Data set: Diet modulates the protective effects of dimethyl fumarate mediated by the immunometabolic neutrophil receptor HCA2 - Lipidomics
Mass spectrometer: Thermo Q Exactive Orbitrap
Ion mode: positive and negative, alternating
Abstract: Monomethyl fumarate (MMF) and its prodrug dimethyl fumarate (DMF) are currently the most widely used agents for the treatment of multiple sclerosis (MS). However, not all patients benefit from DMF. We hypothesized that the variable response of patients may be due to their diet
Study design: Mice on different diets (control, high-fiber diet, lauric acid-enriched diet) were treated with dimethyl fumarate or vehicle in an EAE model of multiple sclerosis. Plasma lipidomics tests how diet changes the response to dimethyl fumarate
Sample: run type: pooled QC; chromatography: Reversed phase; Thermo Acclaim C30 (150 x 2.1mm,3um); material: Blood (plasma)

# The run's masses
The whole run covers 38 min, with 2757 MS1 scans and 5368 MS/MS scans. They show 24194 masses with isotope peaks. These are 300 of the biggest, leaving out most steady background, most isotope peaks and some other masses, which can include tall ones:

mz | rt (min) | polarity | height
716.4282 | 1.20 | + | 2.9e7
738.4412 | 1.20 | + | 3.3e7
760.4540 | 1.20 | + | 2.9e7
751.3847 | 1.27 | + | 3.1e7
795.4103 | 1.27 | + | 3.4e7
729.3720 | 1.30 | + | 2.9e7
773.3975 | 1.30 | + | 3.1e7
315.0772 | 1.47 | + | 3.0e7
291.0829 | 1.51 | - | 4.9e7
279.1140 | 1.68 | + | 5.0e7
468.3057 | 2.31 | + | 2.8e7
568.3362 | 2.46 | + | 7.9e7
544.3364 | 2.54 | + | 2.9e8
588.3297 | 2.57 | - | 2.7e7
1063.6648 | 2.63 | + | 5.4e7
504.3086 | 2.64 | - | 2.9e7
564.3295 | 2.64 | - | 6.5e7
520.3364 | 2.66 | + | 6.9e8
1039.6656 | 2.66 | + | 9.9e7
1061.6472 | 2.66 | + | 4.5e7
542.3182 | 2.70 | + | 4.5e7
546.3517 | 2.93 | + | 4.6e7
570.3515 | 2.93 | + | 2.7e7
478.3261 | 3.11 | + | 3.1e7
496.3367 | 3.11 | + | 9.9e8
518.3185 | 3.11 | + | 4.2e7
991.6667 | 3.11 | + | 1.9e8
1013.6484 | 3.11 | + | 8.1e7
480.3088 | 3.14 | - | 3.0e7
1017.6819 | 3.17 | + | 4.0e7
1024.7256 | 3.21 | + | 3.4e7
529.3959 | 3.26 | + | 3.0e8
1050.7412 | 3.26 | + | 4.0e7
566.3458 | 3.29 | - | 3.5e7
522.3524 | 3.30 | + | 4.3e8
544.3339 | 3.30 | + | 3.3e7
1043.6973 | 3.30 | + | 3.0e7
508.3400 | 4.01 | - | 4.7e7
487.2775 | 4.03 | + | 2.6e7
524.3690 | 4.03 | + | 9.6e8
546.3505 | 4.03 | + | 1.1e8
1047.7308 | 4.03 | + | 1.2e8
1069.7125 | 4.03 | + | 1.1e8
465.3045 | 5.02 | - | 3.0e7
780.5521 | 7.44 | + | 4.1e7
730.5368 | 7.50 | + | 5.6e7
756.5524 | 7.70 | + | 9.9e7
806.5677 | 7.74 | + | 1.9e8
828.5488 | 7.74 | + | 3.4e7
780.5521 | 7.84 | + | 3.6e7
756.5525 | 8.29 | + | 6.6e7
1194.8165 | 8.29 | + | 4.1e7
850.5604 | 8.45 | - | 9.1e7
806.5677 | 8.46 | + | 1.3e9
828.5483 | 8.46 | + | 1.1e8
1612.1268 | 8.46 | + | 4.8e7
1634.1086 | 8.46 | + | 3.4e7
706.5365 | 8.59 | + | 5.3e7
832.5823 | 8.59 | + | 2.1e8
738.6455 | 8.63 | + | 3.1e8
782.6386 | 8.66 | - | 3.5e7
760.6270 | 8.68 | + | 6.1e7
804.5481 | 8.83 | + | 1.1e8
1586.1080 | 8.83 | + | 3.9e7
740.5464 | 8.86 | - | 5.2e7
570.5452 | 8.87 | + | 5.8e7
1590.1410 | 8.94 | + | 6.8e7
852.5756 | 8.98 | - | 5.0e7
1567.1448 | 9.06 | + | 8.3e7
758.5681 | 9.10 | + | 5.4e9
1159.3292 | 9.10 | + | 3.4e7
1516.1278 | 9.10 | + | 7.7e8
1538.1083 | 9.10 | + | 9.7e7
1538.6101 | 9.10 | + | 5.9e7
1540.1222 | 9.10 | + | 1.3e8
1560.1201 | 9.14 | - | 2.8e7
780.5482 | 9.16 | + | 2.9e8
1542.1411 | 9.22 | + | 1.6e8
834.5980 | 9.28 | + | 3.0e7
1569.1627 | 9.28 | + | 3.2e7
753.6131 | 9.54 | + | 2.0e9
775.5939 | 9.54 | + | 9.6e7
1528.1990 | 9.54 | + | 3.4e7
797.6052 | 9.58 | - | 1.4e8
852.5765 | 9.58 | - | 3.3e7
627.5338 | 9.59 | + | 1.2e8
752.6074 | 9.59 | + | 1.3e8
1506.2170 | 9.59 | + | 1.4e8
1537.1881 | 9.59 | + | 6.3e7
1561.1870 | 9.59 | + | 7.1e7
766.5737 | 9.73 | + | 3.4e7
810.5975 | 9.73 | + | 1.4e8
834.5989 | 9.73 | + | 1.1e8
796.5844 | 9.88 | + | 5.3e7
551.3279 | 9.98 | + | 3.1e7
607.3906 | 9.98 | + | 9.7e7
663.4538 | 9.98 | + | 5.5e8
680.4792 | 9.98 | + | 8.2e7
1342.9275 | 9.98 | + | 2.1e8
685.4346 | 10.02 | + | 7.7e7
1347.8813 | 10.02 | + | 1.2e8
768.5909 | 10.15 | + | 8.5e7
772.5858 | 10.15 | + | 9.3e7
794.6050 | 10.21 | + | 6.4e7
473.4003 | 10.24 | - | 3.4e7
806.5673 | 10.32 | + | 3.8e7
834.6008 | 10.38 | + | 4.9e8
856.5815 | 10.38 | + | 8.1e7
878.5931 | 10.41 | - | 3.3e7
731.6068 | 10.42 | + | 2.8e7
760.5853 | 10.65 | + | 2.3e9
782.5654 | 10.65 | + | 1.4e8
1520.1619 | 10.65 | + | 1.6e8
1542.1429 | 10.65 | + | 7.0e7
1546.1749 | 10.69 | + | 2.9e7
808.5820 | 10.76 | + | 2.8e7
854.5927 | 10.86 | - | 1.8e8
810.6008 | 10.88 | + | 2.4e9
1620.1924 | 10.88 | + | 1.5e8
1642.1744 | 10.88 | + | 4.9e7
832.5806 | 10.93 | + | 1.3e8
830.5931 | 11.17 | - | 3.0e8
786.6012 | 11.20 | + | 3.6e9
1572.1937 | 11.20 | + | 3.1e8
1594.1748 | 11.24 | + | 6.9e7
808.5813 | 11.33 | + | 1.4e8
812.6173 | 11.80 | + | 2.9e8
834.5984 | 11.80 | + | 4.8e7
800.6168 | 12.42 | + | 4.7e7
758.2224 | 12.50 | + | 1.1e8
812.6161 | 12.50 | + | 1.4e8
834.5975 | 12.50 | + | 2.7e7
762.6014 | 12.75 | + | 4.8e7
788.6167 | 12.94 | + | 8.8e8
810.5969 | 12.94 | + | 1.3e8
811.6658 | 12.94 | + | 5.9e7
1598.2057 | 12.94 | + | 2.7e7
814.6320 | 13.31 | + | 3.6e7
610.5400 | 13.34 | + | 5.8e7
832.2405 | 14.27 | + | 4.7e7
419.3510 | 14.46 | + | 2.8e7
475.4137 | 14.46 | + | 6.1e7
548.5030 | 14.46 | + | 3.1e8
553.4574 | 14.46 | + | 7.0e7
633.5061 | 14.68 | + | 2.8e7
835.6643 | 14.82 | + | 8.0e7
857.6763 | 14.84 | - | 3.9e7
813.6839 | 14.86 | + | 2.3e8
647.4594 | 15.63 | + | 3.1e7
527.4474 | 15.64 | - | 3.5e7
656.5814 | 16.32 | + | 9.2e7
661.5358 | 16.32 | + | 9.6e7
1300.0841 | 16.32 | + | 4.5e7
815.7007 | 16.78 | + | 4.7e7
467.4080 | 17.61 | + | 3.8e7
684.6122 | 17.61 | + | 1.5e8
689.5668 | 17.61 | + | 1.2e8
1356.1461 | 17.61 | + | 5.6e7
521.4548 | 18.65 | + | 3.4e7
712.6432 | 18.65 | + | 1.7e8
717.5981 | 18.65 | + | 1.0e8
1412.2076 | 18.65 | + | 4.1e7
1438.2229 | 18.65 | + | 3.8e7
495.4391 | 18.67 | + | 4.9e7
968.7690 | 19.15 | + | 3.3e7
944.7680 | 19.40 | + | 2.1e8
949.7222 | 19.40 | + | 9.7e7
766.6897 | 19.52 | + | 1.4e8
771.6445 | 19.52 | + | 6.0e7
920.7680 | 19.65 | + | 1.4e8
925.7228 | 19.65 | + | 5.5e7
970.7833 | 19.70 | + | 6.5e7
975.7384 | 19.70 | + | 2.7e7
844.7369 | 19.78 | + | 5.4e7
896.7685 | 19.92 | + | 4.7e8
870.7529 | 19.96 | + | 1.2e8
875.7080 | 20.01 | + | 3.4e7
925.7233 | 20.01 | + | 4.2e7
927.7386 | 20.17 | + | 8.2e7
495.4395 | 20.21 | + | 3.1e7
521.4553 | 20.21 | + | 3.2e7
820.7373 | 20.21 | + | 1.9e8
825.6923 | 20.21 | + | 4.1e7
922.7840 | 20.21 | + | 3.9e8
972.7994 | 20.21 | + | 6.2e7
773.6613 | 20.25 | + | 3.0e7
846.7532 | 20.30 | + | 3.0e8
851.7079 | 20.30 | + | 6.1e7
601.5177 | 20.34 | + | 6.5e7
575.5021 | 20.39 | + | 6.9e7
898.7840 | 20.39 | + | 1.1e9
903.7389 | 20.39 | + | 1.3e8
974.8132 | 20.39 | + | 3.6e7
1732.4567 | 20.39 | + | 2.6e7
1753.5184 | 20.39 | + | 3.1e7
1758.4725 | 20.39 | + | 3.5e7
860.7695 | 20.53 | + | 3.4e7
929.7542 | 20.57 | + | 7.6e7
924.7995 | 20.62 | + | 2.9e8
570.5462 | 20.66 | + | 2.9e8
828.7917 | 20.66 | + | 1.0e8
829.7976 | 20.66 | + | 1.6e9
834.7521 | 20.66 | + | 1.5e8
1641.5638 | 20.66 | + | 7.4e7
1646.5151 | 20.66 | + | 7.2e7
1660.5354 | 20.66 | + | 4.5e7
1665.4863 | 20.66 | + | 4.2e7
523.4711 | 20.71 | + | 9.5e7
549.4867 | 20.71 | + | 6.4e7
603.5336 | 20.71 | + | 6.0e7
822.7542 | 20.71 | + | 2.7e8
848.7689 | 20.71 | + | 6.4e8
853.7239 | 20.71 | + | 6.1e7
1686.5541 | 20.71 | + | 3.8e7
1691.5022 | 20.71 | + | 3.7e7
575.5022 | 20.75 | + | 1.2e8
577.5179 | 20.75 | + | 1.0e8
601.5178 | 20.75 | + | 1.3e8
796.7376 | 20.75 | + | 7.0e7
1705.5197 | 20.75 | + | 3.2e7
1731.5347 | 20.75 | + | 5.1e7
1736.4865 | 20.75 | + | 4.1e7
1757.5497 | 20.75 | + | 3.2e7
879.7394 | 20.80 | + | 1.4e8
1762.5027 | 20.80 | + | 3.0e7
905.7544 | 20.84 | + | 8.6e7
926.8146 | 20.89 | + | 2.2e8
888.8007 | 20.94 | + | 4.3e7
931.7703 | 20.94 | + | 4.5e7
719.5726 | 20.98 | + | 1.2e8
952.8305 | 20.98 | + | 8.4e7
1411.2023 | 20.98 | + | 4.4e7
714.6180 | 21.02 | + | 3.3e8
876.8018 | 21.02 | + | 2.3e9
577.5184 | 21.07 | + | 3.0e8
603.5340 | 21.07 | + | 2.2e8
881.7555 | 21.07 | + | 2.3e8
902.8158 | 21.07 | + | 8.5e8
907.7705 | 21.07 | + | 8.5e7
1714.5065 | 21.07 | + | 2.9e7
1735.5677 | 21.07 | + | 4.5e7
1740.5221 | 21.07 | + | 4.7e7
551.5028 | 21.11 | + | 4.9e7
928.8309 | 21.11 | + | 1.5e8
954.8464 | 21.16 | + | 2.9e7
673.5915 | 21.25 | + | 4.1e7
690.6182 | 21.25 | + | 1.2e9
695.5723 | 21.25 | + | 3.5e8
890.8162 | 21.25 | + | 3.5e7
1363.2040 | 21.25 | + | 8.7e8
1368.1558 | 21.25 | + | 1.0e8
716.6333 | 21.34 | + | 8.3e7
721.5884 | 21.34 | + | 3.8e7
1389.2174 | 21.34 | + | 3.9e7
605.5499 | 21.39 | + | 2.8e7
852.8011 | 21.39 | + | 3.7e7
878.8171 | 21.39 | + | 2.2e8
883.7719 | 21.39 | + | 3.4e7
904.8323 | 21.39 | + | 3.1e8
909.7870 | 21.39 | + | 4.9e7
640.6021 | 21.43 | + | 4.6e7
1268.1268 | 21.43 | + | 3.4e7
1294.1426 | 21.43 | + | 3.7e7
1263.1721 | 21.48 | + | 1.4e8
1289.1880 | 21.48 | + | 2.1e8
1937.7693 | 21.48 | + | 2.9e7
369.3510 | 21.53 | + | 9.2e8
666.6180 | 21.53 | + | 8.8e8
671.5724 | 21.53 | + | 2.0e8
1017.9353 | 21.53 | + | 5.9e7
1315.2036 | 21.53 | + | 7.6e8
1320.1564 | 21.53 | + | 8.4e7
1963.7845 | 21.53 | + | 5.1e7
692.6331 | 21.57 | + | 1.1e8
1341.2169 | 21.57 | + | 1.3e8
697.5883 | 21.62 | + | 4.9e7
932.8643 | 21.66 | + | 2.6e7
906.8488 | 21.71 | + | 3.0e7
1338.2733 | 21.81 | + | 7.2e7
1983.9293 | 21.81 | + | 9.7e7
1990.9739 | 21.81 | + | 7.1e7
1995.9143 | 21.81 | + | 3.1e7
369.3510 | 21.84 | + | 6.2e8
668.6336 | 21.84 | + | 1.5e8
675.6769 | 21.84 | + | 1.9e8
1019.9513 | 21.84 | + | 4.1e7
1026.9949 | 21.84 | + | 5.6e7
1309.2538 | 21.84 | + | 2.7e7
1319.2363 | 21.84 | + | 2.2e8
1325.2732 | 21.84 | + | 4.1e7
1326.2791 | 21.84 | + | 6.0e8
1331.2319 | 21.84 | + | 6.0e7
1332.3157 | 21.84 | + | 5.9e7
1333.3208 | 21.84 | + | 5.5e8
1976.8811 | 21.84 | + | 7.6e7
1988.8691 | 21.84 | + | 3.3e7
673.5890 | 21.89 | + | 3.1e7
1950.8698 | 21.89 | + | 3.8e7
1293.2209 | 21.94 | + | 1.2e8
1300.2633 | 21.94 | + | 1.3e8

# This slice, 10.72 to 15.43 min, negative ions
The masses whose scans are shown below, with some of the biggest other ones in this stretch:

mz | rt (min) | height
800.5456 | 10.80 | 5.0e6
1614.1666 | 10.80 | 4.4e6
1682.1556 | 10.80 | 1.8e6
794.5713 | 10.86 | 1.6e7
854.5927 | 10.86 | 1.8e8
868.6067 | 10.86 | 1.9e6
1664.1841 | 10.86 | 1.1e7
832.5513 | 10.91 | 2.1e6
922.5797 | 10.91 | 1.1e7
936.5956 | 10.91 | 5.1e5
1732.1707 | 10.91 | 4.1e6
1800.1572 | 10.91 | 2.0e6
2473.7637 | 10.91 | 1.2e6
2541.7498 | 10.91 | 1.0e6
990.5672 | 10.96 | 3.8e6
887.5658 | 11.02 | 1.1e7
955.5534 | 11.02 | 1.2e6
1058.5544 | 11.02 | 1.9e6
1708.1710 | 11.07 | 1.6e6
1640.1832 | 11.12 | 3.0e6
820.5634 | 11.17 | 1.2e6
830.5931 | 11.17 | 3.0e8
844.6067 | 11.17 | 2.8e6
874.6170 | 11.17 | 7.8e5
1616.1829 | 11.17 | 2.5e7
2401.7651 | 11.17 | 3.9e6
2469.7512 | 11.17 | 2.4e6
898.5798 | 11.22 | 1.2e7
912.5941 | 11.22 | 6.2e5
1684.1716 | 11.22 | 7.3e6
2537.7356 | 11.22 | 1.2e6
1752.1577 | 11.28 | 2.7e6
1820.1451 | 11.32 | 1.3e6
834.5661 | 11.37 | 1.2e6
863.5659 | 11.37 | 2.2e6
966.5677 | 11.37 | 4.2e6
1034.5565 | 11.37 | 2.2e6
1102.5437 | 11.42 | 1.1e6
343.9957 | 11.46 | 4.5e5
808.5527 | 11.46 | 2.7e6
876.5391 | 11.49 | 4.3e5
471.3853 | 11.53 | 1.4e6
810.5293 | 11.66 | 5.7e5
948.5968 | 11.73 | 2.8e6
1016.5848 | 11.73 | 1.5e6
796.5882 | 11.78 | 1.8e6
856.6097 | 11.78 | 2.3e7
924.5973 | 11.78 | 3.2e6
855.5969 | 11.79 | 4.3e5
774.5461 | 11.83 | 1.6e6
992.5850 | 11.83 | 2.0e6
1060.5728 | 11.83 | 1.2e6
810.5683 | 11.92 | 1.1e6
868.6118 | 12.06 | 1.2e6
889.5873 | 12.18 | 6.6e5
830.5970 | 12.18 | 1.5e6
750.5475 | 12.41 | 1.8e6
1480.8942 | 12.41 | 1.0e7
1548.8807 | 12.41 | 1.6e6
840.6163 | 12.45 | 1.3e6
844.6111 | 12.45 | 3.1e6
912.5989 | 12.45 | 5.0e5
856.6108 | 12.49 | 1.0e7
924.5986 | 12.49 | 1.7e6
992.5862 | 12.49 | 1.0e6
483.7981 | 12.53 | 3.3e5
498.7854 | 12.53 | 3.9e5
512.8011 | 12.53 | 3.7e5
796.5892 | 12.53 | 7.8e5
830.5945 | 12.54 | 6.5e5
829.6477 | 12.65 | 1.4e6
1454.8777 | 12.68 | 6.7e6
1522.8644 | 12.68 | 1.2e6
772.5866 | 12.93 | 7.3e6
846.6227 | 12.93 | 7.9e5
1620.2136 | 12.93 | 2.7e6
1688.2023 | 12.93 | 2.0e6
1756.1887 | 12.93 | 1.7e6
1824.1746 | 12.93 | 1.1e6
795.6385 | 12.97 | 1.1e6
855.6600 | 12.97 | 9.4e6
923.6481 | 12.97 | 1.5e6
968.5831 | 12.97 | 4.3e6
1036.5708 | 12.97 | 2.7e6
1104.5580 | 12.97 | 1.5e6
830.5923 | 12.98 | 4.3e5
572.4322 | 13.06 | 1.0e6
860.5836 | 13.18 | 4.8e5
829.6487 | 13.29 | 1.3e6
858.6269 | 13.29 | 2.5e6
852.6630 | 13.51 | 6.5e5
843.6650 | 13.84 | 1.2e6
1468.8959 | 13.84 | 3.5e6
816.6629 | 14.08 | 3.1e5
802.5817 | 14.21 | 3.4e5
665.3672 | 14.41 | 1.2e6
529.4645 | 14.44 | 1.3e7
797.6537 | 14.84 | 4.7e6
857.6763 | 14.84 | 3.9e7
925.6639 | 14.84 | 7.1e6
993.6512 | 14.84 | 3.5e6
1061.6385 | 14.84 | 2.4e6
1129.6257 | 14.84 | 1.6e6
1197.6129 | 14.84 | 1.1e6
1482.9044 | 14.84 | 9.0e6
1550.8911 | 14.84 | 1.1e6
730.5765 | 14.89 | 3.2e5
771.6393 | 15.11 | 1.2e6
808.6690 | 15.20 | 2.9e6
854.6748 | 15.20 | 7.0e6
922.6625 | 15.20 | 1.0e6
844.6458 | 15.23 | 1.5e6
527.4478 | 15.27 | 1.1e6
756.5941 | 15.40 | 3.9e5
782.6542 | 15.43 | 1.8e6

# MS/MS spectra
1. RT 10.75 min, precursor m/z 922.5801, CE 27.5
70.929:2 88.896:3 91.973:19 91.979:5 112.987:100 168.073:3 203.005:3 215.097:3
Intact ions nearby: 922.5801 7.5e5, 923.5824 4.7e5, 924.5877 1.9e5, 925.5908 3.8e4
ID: The ion is C48H86NNaO12P-. Another ion of the same compound would help confirm this.

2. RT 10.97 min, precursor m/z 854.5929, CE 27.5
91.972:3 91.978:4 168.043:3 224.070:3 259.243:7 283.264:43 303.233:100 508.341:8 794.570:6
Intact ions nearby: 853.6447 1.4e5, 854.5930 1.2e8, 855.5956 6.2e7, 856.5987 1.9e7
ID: Fragment formulas: 508.341 C25H51NO7P-, 303.233 C20H31O2-, 283.264 C18H35O2-, 259.243 C19H31-. Level 3: PC 18:0_20:4 | C46H84NO8P | [M+HCOO]-.

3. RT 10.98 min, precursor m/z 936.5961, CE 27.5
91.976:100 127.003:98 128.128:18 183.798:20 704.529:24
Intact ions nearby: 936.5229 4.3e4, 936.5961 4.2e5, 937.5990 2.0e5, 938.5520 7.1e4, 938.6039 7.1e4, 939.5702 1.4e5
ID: The ion is C49H88NNaO12P-. Another ion of the same compound would help confirm this.

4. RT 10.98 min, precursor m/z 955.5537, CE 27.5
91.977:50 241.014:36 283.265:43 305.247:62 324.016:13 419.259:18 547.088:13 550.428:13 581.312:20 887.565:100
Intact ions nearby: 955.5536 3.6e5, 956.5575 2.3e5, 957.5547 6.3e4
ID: A weak lead: PI 40:6, C49H83O13P, [M+HCOO]-.

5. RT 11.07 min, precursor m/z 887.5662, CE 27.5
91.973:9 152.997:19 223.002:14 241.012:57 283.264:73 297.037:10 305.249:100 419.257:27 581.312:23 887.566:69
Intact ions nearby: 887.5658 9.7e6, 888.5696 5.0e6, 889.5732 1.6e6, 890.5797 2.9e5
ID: Fragments: 581.312 C27H50O11P-, 305.249 C20H33O2-, 283.264 C18H35O2-, 241.012 C6H10O8P-. [M-H]- of PI 18:0_20:3, C47H85O13P (rule-based lipid annotation).

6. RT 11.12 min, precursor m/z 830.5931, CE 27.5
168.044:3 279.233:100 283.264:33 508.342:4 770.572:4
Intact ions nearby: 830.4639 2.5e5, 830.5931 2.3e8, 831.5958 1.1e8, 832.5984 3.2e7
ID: Assigned ions: 770.572 C43H81NO8P-, 283.264 C18H35O2-, 279.233 C18H31O2-. Fragments are those of a phosphatidylcholine. Mass fits PC 18:0_18:2, C44H84NO8P, as [M+HCOO]-. Chain lengths come from the fragments; sn-positions and double-bond positions are open.

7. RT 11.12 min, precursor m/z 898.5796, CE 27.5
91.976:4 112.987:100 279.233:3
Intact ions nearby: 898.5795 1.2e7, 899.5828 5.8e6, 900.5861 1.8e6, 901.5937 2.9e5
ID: Comes out with scan 6, and together they fit one molecule, C44H84NO8P, as [M+HCOO]- there and [M+HCOO+HCOONa]- here. So this ion is probably C46H86NNaO12P-.

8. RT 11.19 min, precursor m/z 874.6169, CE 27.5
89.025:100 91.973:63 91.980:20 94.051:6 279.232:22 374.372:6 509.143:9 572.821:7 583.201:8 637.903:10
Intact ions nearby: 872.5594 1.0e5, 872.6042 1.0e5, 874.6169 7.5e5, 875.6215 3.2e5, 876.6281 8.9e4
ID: Not annotated.

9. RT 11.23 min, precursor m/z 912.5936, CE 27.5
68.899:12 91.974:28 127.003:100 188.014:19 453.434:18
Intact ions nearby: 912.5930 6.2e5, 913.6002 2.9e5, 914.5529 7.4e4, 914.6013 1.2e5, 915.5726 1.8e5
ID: Ion formula probably C47H88NNaO12P-. Another ion of the same compound would help confirm this.

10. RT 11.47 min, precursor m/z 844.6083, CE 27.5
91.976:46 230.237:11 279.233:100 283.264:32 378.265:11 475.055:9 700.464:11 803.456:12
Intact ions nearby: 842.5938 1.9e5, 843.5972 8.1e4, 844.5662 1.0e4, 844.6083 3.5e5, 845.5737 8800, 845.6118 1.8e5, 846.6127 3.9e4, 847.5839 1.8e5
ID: Assigned ions: 378.265 C22H36NO4-, 283.264 C18H35O2-, 279.233 C18H31O2-. The ion is C46H87NO10P-. Class: Glycerophospholipids.

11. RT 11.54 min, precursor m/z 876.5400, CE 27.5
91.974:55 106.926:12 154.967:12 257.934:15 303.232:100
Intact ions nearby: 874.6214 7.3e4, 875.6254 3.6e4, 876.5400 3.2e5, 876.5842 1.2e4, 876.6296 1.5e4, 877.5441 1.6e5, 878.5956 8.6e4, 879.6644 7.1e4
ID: Ion formula probably C48H79NO11P-.

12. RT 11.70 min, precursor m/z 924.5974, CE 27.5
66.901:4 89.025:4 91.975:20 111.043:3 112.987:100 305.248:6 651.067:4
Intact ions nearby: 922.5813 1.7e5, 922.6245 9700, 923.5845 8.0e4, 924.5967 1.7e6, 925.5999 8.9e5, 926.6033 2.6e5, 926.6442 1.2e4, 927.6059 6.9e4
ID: Ion formula probably C48H88NNaO12P-. Another ion of the same compound would help confirm this.

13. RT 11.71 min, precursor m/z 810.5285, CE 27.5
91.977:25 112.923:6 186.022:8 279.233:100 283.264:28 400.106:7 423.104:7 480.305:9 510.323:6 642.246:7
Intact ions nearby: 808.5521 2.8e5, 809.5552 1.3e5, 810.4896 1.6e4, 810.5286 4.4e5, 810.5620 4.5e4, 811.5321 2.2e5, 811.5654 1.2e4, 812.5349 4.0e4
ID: Probably PS 38:4, C44H78NO10P, as [M-H]-.

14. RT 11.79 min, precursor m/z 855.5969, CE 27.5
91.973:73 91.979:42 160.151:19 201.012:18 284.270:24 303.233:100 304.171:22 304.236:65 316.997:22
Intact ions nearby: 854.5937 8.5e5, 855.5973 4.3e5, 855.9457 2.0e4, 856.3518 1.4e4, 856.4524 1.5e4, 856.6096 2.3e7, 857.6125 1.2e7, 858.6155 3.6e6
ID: Probably PC 38:4, C46H84NO8P, as [M+HCOO]-. What was isolated is the M+1 isotope of that ion.

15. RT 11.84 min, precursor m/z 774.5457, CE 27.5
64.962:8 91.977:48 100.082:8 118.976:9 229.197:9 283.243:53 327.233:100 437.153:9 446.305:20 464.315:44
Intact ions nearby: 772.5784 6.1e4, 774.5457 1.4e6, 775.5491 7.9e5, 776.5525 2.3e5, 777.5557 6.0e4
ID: Fragments: 464.315 C23H47NO6P-, 283.243 C21H31-. The ion is C45H77NO7P-. Class: Glycerophospholipids.

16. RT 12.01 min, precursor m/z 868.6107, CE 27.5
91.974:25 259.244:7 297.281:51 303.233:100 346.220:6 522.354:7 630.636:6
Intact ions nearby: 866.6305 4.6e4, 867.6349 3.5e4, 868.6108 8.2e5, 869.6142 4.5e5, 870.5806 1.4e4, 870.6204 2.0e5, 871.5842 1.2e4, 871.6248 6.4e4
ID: C48H87NO10P-; most likely C47H86NO8P as [M+HCOO]-. No structure assigned. Class: Glycerophospholipids.

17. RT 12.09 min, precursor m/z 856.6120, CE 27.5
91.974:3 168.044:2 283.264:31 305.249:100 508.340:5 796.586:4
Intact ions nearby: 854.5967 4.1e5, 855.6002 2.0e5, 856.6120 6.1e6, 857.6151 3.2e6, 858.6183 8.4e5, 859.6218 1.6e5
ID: C47H87NO10P-; most likely C46H86NO8P as [M+HCOO]-. No structure assigned. Class: Glycerophospholipids.

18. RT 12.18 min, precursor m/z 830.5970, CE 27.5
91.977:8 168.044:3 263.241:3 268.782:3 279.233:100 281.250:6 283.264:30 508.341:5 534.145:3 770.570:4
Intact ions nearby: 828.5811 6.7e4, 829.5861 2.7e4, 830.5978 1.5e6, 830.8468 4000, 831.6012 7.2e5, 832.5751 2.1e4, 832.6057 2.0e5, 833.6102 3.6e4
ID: C45H85NO10P-; most likely C44H84NO8P as [M+HCOO]-. No structure assigned. Class: Glycerophospholipids.

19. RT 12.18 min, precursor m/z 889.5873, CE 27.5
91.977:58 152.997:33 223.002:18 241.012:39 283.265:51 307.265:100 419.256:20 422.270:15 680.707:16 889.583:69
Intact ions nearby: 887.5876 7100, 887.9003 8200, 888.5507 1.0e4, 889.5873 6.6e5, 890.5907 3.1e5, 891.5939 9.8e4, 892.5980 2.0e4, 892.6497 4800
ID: Peaks explained: 419.256 C21H40O6P-, 307.265 C20H35O2-, 283.265 C18H35O2-, 241.012 C6H10O8P-, 223.002 C6H8O7P-, 152.997 C3H6O5P-. C47H86O13P-; most likely C47H87O13P as [M-H]-. No structure assigned. Class: Glycerophospholipids.

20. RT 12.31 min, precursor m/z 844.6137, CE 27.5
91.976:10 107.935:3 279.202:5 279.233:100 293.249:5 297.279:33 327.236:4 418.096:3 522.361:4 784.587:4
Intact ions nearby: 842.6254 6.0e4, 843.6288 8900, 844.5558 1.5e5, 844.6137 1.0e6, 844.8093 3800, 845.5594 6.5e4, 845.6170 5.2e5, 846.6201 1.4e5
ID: C46H87NO10P-; most likely C45H86NO8P as [M+HCOO]-. No structure assigned. Class: Glycerophospholipids.

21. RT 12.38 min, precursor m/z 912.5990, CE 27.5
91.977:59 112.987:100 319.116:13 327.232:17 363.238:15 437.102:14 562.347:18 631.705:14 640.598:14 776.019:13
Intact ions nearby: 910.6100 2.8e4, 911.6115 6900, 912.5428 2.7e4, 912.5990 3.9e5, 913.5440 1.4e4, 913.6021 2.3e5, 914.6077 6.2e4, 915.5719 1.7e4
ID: Appears at about the same time as scan 20, and together they fit one molecule, C45H86NO8P, as [M+HCOO]- there and [M+HCOO+HCOONa]- here. The ion is then C47H88NNaO12P-.

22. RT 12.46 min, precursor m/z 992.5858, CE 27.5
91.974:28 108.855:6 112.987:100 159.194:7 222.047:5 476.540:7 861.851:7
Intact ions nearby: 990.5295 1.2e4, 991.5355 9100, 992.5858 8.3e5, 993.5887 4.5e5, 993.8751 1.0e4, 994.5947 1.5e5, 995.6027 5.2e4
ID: Ion formula probably C51H88NNaO14P-. Another ion of the same compound would help confirm this.

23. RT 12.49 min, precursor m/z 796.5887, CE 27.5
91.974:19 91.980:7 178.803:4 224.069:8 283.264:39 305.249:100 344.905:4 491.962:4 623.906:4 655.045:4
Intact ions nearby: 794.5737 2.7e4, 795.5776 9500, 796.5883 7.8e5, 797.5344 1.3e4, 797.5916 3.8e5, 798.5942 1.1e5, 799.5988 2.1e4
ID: Ion formula probably C45H83NO8P-. Another ion of the same compound would help confirm this.

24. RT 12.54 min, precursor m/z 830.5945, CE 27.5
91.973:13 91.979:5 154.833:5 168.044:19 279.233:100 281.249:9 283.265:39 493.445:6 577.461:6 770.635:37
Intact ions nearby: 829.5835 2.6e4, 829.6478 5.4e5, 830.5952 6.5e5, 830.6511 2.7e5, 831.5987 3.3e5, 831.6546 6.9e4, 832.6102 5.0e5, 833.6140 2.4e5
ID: The ion is C45H85NO10P-. Class: Glycerophospholipids.

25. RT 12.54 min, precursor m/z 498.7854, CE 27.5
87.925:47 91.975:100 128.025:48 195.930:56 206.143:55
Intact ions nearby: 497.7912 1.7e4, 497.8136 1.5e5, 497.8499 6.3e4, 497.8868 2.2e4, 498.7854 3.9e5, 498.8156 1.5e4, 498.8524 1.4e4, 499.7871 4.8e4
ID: Reads as inorganic or metal-containing ion.

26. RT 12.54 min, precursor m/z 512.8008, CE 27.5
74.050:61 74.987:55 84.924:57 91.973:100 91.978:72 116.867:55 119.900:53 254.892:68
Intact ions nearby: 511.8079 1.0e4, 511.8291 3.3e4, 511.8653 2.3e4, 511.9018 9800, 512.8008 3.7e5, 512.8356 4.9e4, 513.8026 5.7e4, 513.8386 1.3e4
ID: Reads as inorganic or metal-containing ion.

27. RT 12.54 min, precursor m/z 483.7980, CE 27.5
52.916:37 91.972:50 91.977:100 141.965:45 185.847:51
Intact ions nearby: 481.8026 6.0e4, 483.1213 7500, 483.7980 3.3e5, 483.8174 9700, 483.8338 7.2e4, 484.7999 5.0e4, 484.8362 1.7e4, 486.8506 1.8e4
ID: Reads as inorganic or metal-containing ion.

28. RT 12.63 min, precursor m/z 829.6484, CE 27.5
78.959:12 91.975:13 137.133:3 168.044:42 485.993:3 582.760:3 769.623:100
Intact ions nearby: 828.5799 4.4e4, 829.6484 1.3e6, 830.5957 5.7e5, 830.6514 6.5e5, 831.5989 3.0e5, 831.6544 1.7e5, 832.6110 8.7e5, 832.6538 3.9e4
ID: Probably SM 40:2;O2, C45H89N2O6P, as [M+HCOO]-.

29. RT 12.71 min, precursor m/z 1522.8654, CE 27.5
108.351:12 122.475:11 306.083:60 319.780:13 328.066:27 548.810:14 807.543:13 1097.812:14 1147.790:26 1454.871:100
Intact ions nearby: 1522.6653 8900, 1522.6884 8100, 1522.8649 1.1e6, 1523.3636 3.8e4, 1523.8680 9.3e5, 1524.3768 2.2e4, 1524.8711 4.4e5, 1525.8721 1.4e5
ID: [M-H+HCOONa]- of C71H129N3O27; a weak lead is CCCCCCCCCCCCCC=CC(O)C(COC1OC(CO)C(OC2OC(CO)C(OC3OC(CO)C(O)C(O)C3NC(C)=O)C(OC3(C(=O)O)CC(O)C(NC(=O)CO)C(C(O)C(O)CO)O3)C2O)C(O)C1O)NC(=O)CCCCCCCCCCCCCCCCCCCCC or something close to it. Another ion of the same compound would help confirm this.

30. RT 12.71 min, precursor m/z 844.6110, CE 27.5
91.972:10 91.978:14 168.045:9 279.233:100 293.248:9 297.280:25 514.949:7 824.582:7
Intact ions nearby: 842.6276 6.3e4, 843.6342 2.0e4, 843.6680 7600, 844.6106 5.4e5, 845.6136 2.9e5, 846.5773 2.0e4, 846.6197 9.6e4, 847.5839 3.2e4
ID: C46H87NO10P-; most likely C45H86NO8P as [M+HCOO]-. No structure assigned. Class: Glycerophospholipids.

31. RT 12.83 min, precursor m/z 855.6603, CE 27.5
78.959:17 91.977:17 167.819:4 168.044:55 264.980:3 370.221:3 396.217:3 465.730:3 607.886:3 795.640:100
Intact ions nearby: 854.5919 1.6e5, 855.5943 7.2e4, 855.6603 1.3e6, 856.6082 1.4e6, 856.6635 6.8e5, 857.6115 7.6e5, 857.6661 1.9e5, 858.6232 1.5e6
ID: Peaks explained: 795.640 C46H88N2O6P-, 168.044 C4H11NO4P-, 78.959 O3P-. SM 42:3;O2, C47H91N2O6P, [M+HCOO]-; sphingomyelin by its class-specific fragments.

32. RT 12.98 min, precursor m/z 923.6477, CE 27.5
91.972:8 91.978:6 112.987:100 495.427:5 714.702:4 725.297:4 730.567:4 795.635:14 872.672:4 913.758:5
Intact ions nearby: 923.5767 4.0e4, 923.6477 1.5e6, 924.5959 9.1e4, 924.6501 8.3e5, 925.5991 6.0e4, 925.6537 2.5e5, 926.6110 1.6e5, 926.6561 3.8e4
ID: Elutes with scan 31, and the two masses fit one molecule, C47H91N2O6P, as [M+HCOO]- there and [M+HCOO+HCOONa]- here. That would make the ion C49H93N2NaO10P-.

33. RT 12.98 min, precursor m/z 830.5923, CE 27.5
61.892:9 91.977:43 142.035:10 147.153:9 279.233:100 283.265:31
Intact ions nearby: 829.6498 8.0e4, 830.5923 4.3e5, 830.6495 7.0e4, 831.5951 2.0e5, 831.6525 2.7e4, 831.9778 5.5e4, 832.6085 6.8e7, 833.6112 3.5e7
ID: Peaks explained: 283.265 C18H35O2-, 279.233 C18H31O2-, 142.035 C2H8NO6-. The ion is C45H85NO10P-. Class: Glycerophospholipids.

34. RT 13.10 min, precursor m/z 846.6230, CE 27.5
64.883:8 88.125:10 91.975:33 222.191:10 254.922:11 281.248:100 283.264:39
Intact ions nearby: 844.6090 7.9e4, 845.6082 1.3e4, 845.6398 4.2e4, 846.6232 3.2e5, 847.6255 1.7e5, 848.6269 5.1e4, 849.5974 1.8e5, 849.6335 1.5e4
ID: The ion is C46H89NO10P-. Class: Glycerophospholipids.

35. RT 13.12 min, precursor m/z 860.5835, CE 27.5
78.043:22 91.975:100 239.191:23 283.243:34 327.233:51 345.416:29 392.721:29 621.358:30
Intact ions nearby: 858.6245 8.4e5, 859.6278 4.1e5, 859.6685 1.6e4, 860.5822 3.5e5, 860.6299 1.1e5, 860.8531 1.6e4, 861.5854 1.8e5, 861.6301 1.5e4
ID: Ion formula probably C49H83NO9P-.

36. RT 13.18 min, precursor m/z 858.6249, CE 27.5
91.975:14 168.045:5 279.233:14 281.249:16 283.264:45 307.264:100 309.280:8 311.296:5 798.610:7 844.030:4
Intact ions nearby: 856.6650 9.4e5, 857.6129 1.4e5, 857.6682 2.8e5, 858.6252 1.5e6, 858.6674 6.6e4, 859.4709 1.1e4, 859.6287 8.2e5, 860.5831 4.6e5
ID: Level 3: PC 18:0_20:2 | C46H88NO8P | [M+HCOO]-.

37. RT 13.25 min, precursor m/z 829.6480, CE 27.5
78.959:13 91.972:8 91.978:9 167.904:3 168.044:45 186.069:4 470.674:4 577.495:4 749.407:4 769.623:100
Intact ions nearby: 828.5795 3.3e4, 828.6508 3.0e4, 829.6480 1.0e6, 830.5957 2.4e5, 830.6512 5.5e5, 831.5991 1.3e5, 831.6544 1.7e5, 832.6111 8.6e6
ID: Assigned product ions: 769.623 C44H86N2O6P-, 168.044 C4H11NO4P-, 78.959 O3P-. Probably SM 40:2;O2, C45H89N2O6P, as [M+HCOO]-.

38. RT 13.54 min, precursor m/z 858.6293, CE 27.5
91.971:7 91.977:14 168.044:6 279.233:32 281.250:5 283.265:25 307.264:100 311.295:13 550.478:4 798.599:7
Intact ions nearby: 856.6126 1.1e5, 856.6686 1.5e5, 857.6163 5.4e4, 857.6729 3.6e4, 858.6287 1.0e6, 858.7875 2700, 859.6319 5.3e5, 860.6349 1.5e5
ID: Lipid PC 38:2 (C46H88NO8P, [M+HCOO]-); chains and positions are not fixed.

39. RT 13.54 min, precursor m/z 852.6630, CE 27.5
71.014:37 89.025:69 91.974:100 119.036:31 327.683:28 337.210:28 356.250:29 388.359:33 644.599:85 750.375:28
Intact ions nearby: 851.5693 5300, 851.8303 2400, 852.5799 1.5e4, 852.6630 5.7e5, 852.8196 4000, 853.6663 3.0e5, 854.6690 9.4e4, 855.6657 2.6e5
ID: Ion formula probably C49H90NO10-. This scan alone may not settle the call.

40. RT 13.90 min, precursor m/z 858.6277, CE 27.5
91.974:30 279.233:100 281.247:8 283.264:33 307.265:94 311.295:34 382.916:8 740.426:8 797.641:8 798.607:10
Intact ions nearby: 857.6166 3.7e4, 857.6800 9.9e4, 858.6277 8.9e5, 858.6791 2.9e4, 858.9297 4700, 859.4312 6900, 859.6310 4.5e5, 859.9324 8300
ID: Lipid PC 38:2 (C46H88NO8P, [M+HCOO]-); chains and positions are not fixed.

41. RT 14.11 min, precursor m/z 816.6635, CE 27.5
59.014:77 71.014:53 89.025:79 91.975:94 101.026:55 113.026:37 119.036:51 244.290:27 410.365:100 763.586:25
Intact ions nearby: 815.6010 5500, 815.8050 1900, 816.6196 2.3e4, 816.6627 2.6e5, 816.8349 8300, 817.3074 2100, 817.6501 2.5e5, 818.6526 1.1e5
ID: A weak lead: HexCer 40:0;O4, C46H91NO10, [M-H]-.

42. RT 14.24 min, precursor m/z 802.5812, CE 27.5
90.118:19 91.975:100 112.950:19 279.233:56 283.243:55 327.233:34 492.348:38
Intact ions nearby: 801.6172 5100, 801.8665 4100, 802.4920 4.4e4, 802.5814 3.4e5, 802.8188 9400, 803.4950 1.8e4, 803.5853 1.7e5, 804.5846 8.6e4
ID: The ion is C47H81NO7P-. Class: Glycerophospholipids. This scan alone may not settle the call.

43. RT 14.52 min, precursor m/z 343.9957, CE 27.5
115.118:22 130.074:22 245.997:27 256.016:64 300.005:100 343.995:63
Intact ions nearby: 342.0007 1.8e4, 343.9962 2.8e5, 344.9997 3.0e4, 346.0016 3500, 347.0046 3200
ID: No annotation.

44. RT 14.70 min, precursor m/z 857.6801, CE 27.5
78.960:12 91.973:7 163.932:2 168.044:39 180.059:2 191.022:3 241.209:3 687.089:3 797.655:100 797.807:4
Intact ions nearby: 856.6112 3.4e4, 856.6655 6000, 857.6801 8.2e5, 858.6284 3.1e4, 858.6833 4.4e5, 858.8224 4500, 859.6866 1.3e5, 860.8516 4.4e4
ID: Assigned product ions: 797.655 C46H90N2O6P-, 168.044 C4H11NO4P-, 78.960 O3P-. Lipid SM 42:2;O2 (C47H93N2O6P, [M+HCOO]-); chains and positions are not fixed.

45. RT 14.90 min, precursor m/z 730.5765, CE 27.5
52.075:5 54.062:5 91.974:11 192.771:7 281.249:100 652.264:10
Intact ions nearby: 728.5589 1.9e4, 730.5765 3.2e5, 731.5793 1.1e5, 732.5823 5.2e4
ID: C41H81NO7P-; most likely C41H82NO7P as [M-H]-. No structure assigned. Class: Glycerophospholipids.

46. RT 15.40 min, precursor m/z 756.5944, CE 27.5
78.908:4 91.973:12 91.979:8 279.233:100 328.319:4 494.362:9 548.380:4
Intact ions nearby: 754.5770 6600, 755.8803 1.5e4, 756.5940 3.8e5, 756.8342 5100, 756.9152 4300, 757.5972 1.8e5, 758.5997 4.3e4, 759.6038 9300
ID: C43H83NO7P-; most likely C43H84NO7P as [M-H]-. No structure assigned. Class: Glycerophospholipids. This scan alone may not settle the call.

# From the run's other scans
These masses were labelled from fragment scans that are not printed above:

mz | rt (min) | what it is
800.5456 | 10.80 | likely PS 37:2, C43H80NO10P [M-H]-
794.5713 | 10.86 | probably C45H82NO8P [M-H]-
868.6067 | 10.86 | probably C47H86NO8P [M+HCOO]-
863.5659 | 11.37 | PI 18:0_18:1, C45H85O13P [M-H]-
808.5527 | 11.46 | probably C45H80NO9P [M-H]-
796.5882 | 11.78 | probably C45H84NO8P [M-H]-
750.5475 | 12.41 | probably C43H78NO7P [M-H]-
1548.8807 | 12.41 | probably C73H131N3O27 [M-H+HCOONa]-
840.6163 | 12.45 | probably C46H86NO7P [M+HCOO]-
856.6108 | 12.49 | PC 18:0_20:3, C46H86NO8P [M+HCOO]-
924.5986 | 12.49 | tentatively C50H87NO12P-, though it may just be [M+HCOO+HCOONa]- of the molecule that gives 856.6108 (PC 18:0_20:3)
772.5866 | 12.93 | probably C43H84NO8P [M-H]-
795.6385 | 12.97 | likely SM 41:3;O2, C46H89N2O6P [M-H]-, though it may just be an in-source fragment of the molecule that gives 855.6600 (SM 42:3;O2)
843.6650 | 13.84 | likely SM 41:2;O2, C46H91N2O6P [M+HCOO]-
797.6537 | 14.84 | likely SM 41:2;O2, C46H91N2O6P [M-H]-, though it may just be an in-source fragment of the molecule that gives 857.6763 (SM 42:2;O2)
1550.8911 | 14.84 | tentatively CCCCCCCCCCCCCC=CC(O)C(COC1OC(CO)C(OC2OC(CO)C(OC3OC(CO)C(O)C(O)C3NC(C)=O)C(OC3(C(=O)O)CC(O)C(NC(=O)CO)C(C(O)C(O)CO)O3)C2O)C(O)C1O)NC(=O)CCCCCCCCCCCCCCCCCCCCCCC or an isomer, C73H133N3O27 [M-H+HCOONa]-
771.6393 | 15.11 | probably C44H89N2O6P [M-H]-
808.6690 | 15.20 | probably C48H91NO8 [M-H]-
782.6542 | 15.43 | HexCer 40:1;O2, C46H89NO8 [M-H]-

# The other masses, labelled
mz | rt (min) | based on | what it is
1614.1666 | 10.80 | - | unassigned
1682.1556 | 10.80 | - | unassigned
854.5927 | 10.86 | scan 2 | PC 18:0_20:4, C46H84NO8P [M+HCOO]-
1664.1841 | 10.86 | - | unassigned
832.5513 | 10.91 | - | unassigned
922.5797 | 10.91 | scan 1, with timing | probably [M+HCOO+HCOONa]- of the molecule that gives 854.5927 (PC 18:0_20:4)
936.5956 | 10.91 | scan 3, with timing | probably [M+HCOO+HCOONa]- of the molecule that gives 868.6067 (C47H86NO8P)
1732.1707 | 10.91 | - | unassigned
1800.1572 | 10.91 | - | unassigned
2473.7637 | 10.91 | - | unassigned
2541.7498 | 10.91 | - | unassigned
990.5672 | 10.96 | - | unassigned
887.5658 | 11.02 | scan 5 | PI 18:0_20:3, C47H85O13P [M-H]-
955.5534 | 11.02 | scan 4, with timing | tentatively PI 40:6, C49H83O13P [M+HCOO]-, though it may just be [M-H+HCOONa]- of the molecule that gives 887.5658 (PI 18:0_20:3)
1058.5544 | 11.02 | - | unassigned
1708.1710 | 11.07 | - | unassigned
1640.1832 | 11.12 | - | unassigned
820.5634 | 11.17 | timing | probably [M+Cl]- of the molecule that gives 830.5931 (PC 18:0_18:2)
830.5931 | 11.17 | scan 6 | PC 18:0_18:2, C44H84NO8P [M+HCOO]-
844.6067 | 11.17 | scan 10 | C46H87NO10P-
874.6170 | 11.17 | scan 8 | unassigned
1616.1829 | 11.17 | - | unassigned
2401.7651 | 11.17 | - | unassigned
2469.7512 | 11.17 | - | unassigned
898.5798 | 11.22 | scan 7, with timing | probably [M+HCOO+HCOONa]- of the molecule that gives 830.5931 (PC 18:0_18:2)
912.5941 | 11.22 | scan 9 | tentatively C47H88NNaO12P-
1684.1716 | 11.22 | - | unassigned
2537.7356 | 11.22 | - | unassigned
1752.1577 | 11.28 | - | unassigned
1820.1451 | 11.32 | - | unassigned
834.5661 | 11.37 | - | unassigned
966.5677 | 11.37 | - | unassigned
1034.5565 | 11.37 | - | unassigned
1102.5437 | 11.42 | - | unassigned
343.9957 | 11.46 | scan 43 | unassigned
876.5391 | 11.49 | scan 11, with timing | tentatively C48H79NO11P-, though it may just be [M-H+HCOONa]- of the molecule that gives 808.5527 (C45H80NO9P)
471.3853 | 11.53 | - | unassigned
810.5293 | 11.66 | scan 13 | likely PS 38:4, C44H78NO10P [M-H]-
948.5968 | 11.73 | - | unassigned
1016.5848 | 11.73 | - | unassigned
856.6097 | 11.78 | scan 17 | probably C46H86NO8P [M+HCOO]-
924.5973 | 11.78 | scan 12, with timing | probably [M+HCOO+HCOONa]- of the molecule that gives 856.6097 (C46H86NO8P)
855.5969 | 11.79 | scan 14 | perhaps an isotope peak of C47H85NO10P-
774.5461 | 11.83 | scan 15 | C45H77NO7P-
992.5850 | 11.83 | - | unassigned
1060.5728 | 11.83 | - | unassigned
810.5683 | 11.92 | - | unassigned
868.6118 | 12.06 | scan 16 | probably C47H86NO8P [M+HCOO]-
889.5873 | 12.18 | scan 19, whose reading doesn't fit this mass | unassigned
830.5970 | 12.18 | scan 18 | probably C44H84NO8P [M+HCOO]-
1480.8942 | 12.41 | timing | probably [M-H]- of the molecule that gives 1548.8807 (C73H131N3O27)
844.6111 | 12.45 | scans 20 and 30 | probably C45H86NO8P [M+HCOO]-
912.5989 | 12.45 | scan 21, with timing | probably [M+HCOO+HCOONa]- of the molecule that gives 844.6111 (C45H86NO8P)
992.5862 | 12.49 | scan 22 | tentatively C51H88NNaO14P-
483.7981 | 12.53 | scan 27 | probably an inorganic or metal-containing ion
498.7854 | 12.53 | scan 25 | probably an inorganic or metal-containing ion
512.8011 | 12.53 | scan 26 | probably an inorganic or metal-containing ion
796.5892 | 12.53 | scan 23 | tentatively C45H83NO8P-
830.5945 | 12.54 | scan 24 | C45H85NO10P-
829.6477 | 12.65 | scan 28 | likely SM 40:2;O2, C45H89N2O6P [M+HCOO]-
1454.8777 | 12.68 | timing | probably [M-H]- of the molecule that gives 1522.8644 (C71H129N3O27)
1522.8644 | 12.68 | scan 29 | tentatively CCCCCCCCCCCCCC=CC(O)C(COC1OC(CO)C(OC2OC(CO)C(OC3OC(CO)C(O)C(O)C3NC(C)=O)C(OC3(C(=O)O)CC(O)C(NC(=O)CO)C(C(O)C(O)CO)O3)C2O)C(O)C1O)NC(=O)CCCCCCCCCCCCCCCCCCCCC or an isomer, C71H129N3O27 [M-H+HCOONa]-
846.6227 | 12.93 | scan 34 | C46H89NO10P-
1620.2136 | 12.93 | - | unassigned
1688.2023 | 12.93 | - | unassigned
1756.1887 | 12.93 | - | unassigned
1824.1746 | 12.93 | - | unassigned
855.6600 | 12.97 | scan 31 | SM 42:3;O2, C47H91N2O6P [M+HCOO]-
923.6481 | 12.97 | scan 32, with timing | probably [M+HCOO+HCOONa]- of the molecule that gives 855.6600 (SM 42:3;O2)
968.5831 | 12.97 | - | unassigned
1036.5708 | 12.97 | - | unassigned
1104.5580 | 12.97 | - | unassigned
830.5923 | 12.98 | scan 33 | C45H85NO10P-
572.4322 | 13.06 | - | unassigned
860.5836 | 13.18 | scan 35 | tentatively C49H83NO9P-
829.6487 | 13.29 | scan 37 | likely SM 40:2;O2, C45H89N2O6P [M+HCOO]-
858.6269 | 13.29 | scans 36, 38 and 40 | PC 18:0_20:2, C46H88NO8P [M+HCOO]-
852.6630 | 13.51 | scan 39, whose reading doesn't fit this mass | unassigned
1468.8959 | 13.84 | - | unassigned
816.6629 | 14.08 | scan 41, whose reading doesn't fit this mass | unassigned
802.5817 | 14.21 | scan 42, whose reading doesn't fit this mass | unassigned
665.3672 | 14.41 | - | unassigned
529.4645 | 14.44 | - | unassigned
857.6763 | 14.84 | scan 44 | SM 42:2;O2, C47H93N2O6P [M+HCOO]-
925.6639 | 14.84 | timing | probably [M+HCOO+HCOONa]- of the molecule that gives 857.6763 (SM 42:2;O2)
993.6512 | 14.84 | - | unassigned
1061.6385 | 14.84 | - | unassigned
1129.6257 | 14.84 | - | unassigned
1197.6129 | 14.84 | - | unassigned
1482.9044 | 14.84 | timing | probably [M-H]- of the molecule that gives 1550.8911 (C73H133N3O27)
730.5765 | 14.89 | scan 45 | probably C41H82NO7P [M-H]-
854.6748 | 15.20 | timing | probably [M+HCOO]- of the molecule that gives 808.6690 (C48H91NO8)
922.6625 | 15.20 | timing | probably [M+CF3COO]- of the molecule that gives 808.6690 (C48H91NO8)
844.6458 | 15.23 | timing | probably [M+Cl]- of the molecule that gives 808.6690 (C48H91NO8)
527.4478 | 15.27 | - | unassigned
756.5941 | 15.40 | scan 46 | probably C43H84NO7P [M-H]-

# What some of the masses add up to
- At 10.86 min, 2 masses probably come from one molecule, PC 18:0_20:4 (C46H84NO8P): 854.5927 [M+HCOO]- and 922.5797 [M+HCOO+HCOONa]-.
- At 10.86 min, 2 masses probably come from one molecule, C47H86NO8P: 868.6067 [M+HCOO]- and 936.5956 [M+HCOO+HCOONa]-.
- At 11.17 min, 3 masses probably come from one molecule, PC 18:0_18:2 (C44H84NO8P): 830.5931 [M+HCOO]-, 820.5634 [M+Cl]- and 898.5798 [M+HCOO+HCOONa]-.
- At 11.78 min, 2 masses probably come from one molecule, C46H86NO8P: 856.6097 [M+HCOO]- and 924.5973 [M+HCOO+HCOONa]-.
- At 12.41 min, 2 masses probably come from one molecule, C73H131N3O27: 1548.8807 [M-H+HCOONa]- and 1480.8942 [M-H]-.
- At 12.45 min, 2 masses probably come from one molecule, C45H86NO8P: 844.6111 [M+HCOO]- and 912.5989 [M+HCOO+HCOONa]-.
- At 12.68 min, 2 masses probably come from one molecule, tentatively CCCCCCCCCCCCCC=CC(O)C(COC1OC(CO)C(OC2OC(CO)C(OC3OC(CO)C(O)C(O)C3NC(C)=O)C(OC3(C(=O)O)CC(O)C(NC(=O)CO)C(C(O)C(O)CO)O3)C2O)C(O)C1O)NC(=O)CCCCCCCCCCCCCCCCCCCCC or an isomer (C71H129N3O27): 1522.8644 [M-H+HCOONa]- and 1454.8777 [M-H]-.
- At 12.97 min, 2 masses probably come from one molecule, SM 42:3;O2 (C47H91N2O6P): 855.6600 [M+HCOO]- and 923.6481 [M+HCOO+HCOONa]-.
- At 14.84 min, 2 masses probably come from one molecule, SM 42:2;O2 (C47H93N2O6P): 857.6763 [M+HCOO]- and 925.6639 [M+HCOO+HCOONa]-.
- At 14.84 min, 2 masses probably come from one molecule, tentatively CCCCCCCCCCCCCC=CC(O)C(COC1OC(CO)C(OC2OC(CO)C(OC3OC(CO)C(O)C(O)C3NC(C)=O)C(OC3(C(=O)O)CC(O)C(NC(=O)CO)C(C(O)C(O)CO)O3)C2O)C(O)C1O)NC(=O)CCCCCCCCCCCCCCCCCCCCCCC or an isomer (C73H133N3O27): 1550.8911 [M-H+HCOONa]- and 1482.9044 [M-H]-.
- At 15.20 min, 4 masses probably come from one molecule, C48H91NO8: 808.6690 [M-H]-, 854.6748 [M+HCOO]-, 844.6458 [M+Cl]- and 922.6625 [M+CF3COO]-.